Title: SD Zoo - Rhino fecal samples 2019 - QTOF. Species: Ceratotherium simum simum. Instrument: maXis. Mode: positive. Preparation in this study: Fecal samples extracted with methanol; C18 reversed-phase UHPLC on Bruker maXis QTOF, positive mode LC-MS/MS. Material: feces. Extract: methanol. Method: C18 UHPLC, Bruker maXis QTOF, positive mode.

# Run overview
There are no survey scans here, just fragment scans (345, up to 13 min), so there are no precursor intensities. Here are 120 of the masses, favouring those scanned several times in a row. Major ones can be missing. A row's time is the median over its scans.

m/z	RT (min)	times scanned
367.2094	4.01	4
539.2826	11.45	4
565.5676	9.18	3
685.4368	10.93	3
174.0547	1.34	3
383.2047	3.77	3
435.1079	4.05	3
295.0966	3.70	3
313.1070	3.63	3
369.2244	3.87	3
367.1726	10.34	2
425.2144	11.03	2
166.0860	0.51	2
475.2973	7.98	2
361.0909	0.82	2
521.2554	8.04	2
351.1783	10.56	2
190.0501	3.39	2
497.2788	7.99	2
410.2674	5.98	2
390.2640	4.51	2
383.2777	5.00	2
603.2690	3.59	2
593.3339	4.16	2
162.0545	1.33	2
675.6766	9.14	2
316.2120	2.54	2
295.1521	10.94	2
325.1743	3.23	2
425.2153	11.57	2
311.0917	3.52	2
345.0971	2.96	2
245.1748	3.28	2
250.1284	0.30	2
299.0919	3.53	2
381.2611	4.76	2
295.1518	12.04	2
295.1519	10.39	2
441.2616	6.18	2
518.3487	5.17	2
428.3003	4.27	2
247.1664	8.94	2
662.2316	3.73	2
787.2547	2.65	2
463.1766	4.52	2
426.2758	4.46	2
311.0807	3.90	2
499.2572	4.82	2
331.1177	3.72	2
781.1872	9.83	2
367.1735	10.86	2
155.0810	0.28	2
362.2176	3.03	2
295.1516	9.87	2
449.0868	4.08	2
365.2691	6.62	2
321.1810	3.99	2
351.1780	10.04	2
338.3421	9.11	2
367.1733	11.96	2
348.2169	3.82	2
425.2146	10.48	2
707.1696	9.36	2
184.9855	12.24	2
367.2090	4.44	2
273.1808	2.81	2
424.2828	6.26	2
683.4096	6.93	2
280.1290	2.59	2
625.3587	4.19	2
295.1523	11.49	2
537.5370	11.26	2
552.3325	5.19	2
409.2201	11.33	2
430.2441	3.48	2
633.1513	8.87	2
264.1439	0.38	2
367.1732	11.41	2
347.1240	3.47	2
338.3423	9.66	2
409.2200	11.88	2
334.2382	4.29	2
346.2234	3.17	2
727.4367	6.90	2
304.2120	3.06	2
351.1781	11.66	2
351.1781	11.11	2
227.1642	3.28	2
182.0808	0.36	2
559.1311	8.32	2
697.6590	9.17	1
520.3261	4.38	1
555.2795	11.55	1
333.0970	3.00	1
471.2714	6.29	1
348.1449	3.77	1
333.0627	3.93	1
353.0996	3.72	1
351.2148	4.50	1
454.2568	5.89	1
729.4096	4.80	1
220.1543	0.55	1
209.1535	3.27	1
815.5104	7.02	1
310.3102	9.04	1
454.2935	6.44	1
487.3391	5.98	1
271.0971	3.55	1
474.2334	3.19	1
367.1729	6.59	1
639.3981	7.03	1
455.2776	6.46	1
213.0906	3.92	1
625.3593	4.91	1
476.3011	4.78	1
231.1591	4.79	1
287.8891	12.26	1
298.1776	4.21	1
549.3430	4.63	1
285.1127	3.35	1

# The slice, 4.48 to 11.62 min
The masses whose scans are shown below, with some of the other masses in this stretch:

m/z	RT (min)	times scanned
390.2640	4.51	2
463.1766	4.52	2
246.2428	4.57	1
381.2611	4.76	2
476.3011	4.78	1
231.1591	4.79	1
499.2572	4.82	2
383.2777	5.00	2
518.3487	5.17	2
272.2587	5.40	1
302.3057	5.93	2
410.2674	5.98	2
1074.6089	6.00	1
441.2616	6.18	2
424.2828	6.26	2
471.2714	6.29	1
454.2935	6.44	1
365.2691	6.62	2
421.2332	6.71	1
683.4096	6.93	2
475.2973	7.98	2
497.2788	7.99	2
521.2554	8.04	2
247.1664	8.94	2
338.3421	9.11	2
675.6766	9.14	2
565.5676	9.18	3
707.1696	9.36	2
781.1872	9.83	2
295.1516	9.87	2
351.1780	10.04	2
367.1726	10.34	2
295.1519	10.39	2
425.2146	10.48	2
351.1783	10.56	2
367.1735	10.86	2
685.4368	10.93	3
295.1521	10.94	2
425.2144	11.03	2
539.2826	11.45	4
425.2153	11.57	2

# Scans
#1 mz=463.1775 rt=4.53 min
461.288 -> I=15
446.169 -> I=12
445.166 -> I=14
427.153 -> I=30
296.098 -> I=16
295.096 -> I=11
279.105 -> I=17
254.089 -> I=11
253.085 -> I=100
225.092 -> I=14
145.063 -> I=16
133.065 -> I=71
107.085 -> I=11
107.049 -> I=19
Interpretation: Ion formula C27H27O7+; adduct and structure open.
Peaks: 107.049 C7H7O+; 107.085 C8H11+; 133.065 C9H9O+; 225.092 C15H13O2+; 253.085 C16H13O3+; 295.096 C18H15O4+; 427.153 C27H23O5+ loss of 2 H2O; 445.166 C27H25O6+ loss of H2O

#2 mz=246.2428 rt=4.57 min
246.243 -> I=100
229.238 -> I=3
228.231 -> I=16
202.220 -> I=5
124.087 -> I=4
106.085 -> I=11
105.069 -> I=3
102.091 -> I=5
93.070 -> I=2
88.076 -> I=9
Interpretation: Ion formula C14H32NO2+; adduct and structure open.
Peaks: 88.076 C4H10NO+; 93.070 C7H9+; 102.091 C5H12NO+; 106.085 C4H12NO2+; 228.231 C14H30NO+ loss of H2O; 246.243 precursor
Chance of each structure: 2-[decyl(2-hydroxyethyl)amino]ethanol, CCCCCCCCCCN(CCO)CCO as [M+H]+ (0.43); Myristic acid, CCCCCCCCCCCCCC(=O)O as [M+NH4]+ (0.12); something else (0.45)

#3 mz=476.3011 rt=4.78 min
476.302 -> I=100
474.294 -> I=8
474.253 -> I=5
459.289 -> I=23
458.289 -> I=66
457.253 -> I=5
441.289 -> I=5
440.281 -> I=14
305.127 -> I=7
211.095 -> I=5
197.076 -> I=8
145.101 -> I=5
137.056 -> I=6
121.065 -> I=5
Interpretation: Ion formula C27H42NO6+; adduct and structure open.
Peaks: 121.065 C8H9O+; 145.101 C11H13+; 211.095 C11H15O4+; 440.281 C27H38NO4+ loss of 2 H2O; 458.289 C27H40NO5+ loss of H2O

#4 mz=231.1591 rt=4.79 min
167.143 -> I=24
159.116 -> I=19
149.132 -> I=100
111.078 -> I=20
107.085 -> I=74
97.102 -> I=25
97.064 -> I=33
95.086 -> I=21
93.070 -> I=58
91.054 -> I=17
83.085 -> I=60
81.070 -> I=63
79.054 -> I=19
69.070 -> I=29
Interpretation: Formula C12H22O4, ion [M+H]+. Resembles Dodecanedioic acid (O=C(O)CCCCCCCCCCC(=O)O) but not peak for peak; possibly an isomer. Lipid shorthand: FA 12:1;O2. Chain, branch and double-bond positions are not determined.
Peaks: 69.070 C5H9+; 79.054 C6H7+; 81.070 C6H9+; 83.085 C6H11+; 91.054 C7H7+; 93.070 C7H9+; 95.086 C7H11+; 97.064 C6H9O+; 107.085 C8H11+; 149.132 C11H17+; 159.116 C12H15+; 167.143 C11H19O+ loss of CH2O2 + H2O

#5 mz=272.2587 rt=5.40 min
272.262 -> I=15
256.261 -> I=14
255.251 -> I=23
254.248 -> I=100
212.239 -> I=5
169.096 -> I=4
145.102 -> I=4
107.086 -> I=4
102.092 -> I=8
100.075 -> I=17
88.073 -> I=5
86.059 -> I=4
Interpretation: C16H34NO2+; most likely C16H33NO2 as [M+H]+. No structure assigned.
Peaks: 86.059 C4H8NO+; 100.075 C5H10NO+; 102.092 C5H12NO+; 107.086 C8H11+; 254.248 C16H32NO+ loss of H2O
Chance of each structure for C16H33NO2 [M+H]+: CCCCCCCCCCCCN1CCOC(O)C1 (in silico) (0.11); something else (0.89)

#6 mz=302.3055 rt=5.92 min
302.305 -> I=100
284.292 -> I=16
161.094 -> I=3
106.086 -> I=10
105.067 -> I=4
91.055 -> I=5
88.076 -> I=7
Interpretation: Ion formula C18H40NO2+; adduct and structure open.
Peaks: 284.292 C18H38NO+ loss of H2O; 302.305 precursor

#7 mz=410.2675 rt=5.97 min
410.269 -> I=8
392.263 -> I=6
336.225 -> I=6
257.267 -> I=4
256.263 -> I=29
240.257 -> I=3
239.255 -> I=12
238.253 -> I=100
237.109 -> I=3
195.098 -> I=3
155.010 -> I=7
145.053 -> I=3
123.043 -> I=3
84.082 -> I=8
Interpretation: [M+H]+ of LPE O-14:1, C19H40NO6P.
Peaks: 84.082 C5H10N+; 155.010 C3H8O5P+; 238.253 C16H32N+; 256.263 C16H34NO+; 410.269 precursor

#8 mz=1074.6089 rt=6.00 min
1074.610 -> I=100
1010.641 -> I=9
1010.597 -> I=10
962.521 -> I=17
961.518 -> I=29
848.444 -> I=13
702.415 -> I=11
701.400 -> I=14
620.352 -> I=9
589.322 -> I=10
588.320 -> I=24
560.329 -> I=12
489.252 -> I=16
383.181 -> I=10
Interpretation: C56H84N9O10S+; most likely C56H83N9O10S as [M+H]+. No structure assigned. Likely class: Carboxylic acids and derivatives.
Peaks: 1010.641 C56H84N9O8+ loss of O2S; 1074.610 precursor
Chance of each structure for C56H83N9O10S [M+H]+: CCC(C)C1N=C(O)C(CC(C)C)N=C(O)C(CC[S+](C)[O-])N=C(O)C(C(C)CC)N=C(O)C(C(C)C)N=C(O)C(Cc2ccccc2)N=C(O)C(Cc2ccccc2)N=C(O)C2CCCN2C(=O)C2CCCN2C1=O (0.49); Cyclolinopeptide C, CCC(C)C1NC(=O)C(CC[S+](C)[O-])NC(=O)C(C(C)CC)NC(=O)C(C(C)C)NC(=O)C(Cc2ccccc2)NC(=O)C(Cc2ccccc2)NC(=O)C2CCCN2C(=O)C2CCCN2C(=O)C(C(C)CC)NC1=O (0.18); something else (0.33)

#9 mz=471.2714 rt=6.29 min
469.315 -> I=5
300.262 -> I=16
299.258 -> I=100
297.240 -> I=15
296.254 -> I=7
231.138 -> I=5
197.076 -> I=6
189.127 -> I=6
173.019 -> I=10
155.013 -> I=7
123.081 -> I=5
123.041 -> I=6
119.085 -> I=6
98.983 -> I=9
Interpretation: [M+H]+ of LPG 15:0, C21H43O9P.
Peaks: 98.983 H4O4P+; 119.085 C9H11+; 123.081 C8H11O+; 173.019 C3H10O6P+; 189.127 C13H17O+; 231.138 C15H19O2+; 297.240 C18H33O3+; 299.258 C18H35O3+

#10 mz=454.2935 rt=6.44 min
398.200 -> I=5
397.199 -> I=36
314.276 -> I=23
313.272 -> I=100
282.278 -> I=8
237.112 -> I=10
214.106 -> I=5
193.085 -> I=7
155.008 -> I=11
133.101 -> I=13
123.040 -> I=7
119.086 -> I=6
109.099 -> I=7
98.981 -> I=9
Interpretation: Fragments are those of a lysophosphatidylethanolamine. Mass fits LPE 16:0, C21H44NO7P, as [M+H]+.
Peaks: 119.086 C9H11+; 133.101 C10H13+; 193.085 C11H13O3+; 214.106 C10H16NO4+; 237.112 C13H17O4+; 282.278 C18H36NO+; 313.272 C19H37O3+

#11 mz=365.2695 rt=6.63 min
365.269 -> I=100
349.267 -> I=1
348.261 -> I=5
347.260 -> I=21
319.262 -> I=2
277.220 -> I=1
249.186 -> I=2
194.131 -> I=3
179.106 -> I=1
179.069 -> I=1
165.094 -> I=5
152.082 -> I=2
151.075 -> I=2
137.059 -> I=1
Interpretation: C22H37O4+; most likely C22H36O4 as [M+H]+. No structure assigned.
Peaks: 137.059 C8H9O2+; 151.075 C9H11O2+; 179.069 C10H11O3+; 179.106 C11H15O2+; 249.186 C16H25O2+; 319.262 C21H35O2+ loss of CH2O2; 347.260 C22H35O3+ loss of H2O

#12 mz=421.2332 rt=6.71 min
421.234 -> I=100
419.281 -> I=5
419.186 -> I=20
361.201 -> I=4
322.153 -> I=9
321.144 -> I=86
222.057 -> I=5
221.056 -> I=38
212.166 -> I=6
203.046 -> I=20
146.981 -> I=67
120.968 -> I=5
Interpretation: C18H39NaO7P+; most likely C18H39O7P as [M+Na]+. No structure assigned.
Peaks: 120.968 C2H2O4P+; 146.981 C2H5NaO4P+; 321.144 C12H27NaO6P+; 421.234 precursor
Chance of each structure for C18H39O7P [M+Na]+: Tri(butoxyethyl)phosphate, CCCCOCCOP(=O)(OCCOCCCC)OCCOCCCC (0.17); something else (0.83)

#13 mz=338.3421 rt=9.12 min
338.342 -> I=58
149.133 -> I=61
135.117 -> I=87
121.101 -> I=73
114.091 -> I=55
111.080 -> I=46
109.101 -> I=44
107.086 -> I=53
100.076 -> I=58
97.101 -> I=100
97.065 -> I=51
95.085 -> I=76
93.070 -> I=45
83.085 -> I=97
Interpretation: Ion formula C22H44NO+; adduct and structure open. Likely class: Fatty Acyls.
Peaks: 83.085 C6H11+; 93.070 C7H9+; 95.085 C7H11+; 97.065 C6H9O+; 97.101 C7H13+; 100.076 C5H10NO+; 107.086 C8H11+; 109.101 C8H13+; 111.080 C7H11O+; 114.091 C6H12NO+; 121.101 C9H13+; 135.117 C10H15+; 149.133 C11H17+; 338.342 precursor

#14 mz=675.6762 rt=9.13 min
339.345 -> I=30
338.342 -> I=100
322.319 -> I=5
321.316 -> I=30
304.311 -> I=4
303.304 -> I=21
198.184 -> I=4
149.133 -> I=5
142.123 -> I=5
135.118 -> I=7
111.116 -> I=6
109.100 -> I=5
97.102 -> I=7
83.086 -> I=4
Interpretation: Ion formula C44H87N2O2+; adduct and structure open. Likely class: Fatty Acyls.
Peaks: 83.086 C6H11+; 97.102 C7H13+; 109.100 C8H13+; 111.116 C8H15+; 135.118 C10H15+; 142.123 C8H16NO+; 149.133 C11H17+; 303.304 C22H39+; 321.316 C22H41O+; 338.342 C22H44NO+

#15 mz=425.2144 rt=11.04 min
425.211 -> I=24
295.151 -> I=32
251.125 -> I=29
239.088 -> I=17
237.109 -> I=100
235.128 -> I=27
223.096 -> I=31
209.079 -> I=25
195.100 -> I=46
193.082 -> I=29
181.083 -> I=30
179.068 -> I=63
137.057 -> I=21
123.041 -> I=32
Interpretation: C20H34NaO8+; most likely C20H34O8 as [M+Na]+. No structure assigned.
Peaks: 123.041 C5H8NaO2+; 137.057 C6H10NaO2+; 179.068 C8H12NaO3+; 181.083 C8H14NaO3+; 193.082 C9H14NaO3+; 209.079 C9H14NaO4+; 223.096 C12H15O4+; 237.109 C11H18NaO4+; 239.088 C10H16NaO5+; 251.125 C12H20NaO4+; 425.211 precursor

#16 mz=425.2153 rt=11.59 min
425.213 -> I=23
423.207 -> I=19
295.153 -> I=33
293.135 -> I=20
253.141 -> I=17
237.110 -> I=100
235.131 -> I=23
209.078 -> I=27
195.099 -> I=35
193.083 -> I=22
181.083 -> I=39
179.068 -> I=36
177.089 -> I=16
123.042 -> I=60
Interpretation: C20H34NaO8+; most likely C20H34O8 as [M+Na]+. No structure assigned.
Peaks: 123.042 C5H8NaO2+; 177.089 C9H14NaO2+; 179.068 C8H12NaO3+; 181.083 C8H14NaO3+; 193.083 C9H14NaO3+; 195.099 C9H16NaO3+; 209.078 C9H14NaO4+; 253.141 C12H22NaO4+; 293.135 C14H22NaO5+

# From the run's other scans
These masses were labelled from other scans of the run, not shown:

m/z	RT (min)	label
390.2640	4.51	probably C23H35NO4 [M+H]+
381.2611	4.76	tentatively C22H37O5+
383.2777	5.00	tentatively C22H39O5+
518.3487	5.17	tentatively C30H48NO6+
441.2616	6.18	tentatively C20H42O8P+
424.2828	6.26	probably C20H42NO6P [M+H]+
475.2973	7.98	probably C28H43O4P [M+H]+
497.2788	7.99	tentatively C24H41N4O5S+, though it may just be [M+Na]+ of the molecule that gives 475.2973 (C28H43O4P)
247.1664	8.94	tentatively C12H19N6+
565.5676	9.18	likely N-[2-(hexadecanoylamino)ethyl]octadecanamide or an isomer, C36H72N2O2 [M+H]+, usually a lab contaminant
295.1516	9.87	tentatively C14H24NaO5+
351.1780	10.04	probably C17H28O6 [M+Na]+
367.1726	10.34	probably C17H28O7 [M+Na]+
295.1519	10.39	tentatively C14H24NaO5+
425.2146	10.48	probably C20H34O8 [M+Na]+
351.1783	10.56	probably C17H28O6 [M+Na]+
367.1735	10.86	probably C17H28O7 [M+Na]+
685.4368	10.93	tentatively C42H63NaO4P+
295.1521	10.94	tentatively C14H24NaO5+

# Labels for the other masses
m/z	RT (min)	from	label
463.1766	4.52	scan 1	C27H27O7+
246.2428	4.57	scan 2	C14H32NO2+
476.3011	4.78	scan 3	C27H42NO6+
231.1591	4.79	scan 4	tentatively Dodecanedioic acid or an isomer, C12H22O4 [M+H]+
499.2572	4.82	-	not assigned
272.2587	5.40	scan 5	probably C16H33NO2 [M+H]+
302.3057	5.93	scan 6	C18H40NO2+
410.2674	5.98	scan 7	LPE O-14:1, C19H40NO6P [M+H]+
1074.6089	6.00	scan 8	probably C56H83N9O10S [M+H]+
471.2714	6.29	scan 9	LPG 15:0, C21H43O9P [M+H]+
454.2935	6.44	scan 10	LPE 16:0, C21H44NO7P [M+H]+
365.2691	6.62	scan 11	probably C22H36O4 [M+H]+
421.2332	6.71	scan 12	probably C18H39O7P [M+Na]+
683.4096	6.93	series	probably an ethoxylated polymer, in a series 44.026 Da apart in neutral mass
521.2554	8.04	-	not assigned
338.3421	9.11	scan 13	C22H44NO+
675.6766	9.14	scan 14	C44H87N2O2+
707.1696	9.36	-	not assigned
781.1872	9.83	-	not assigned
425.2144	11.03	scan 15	probably C20H34O8 [M+Na]+
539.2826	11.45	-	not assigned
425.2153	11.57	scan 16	probably C20H34O8 [M+Na]+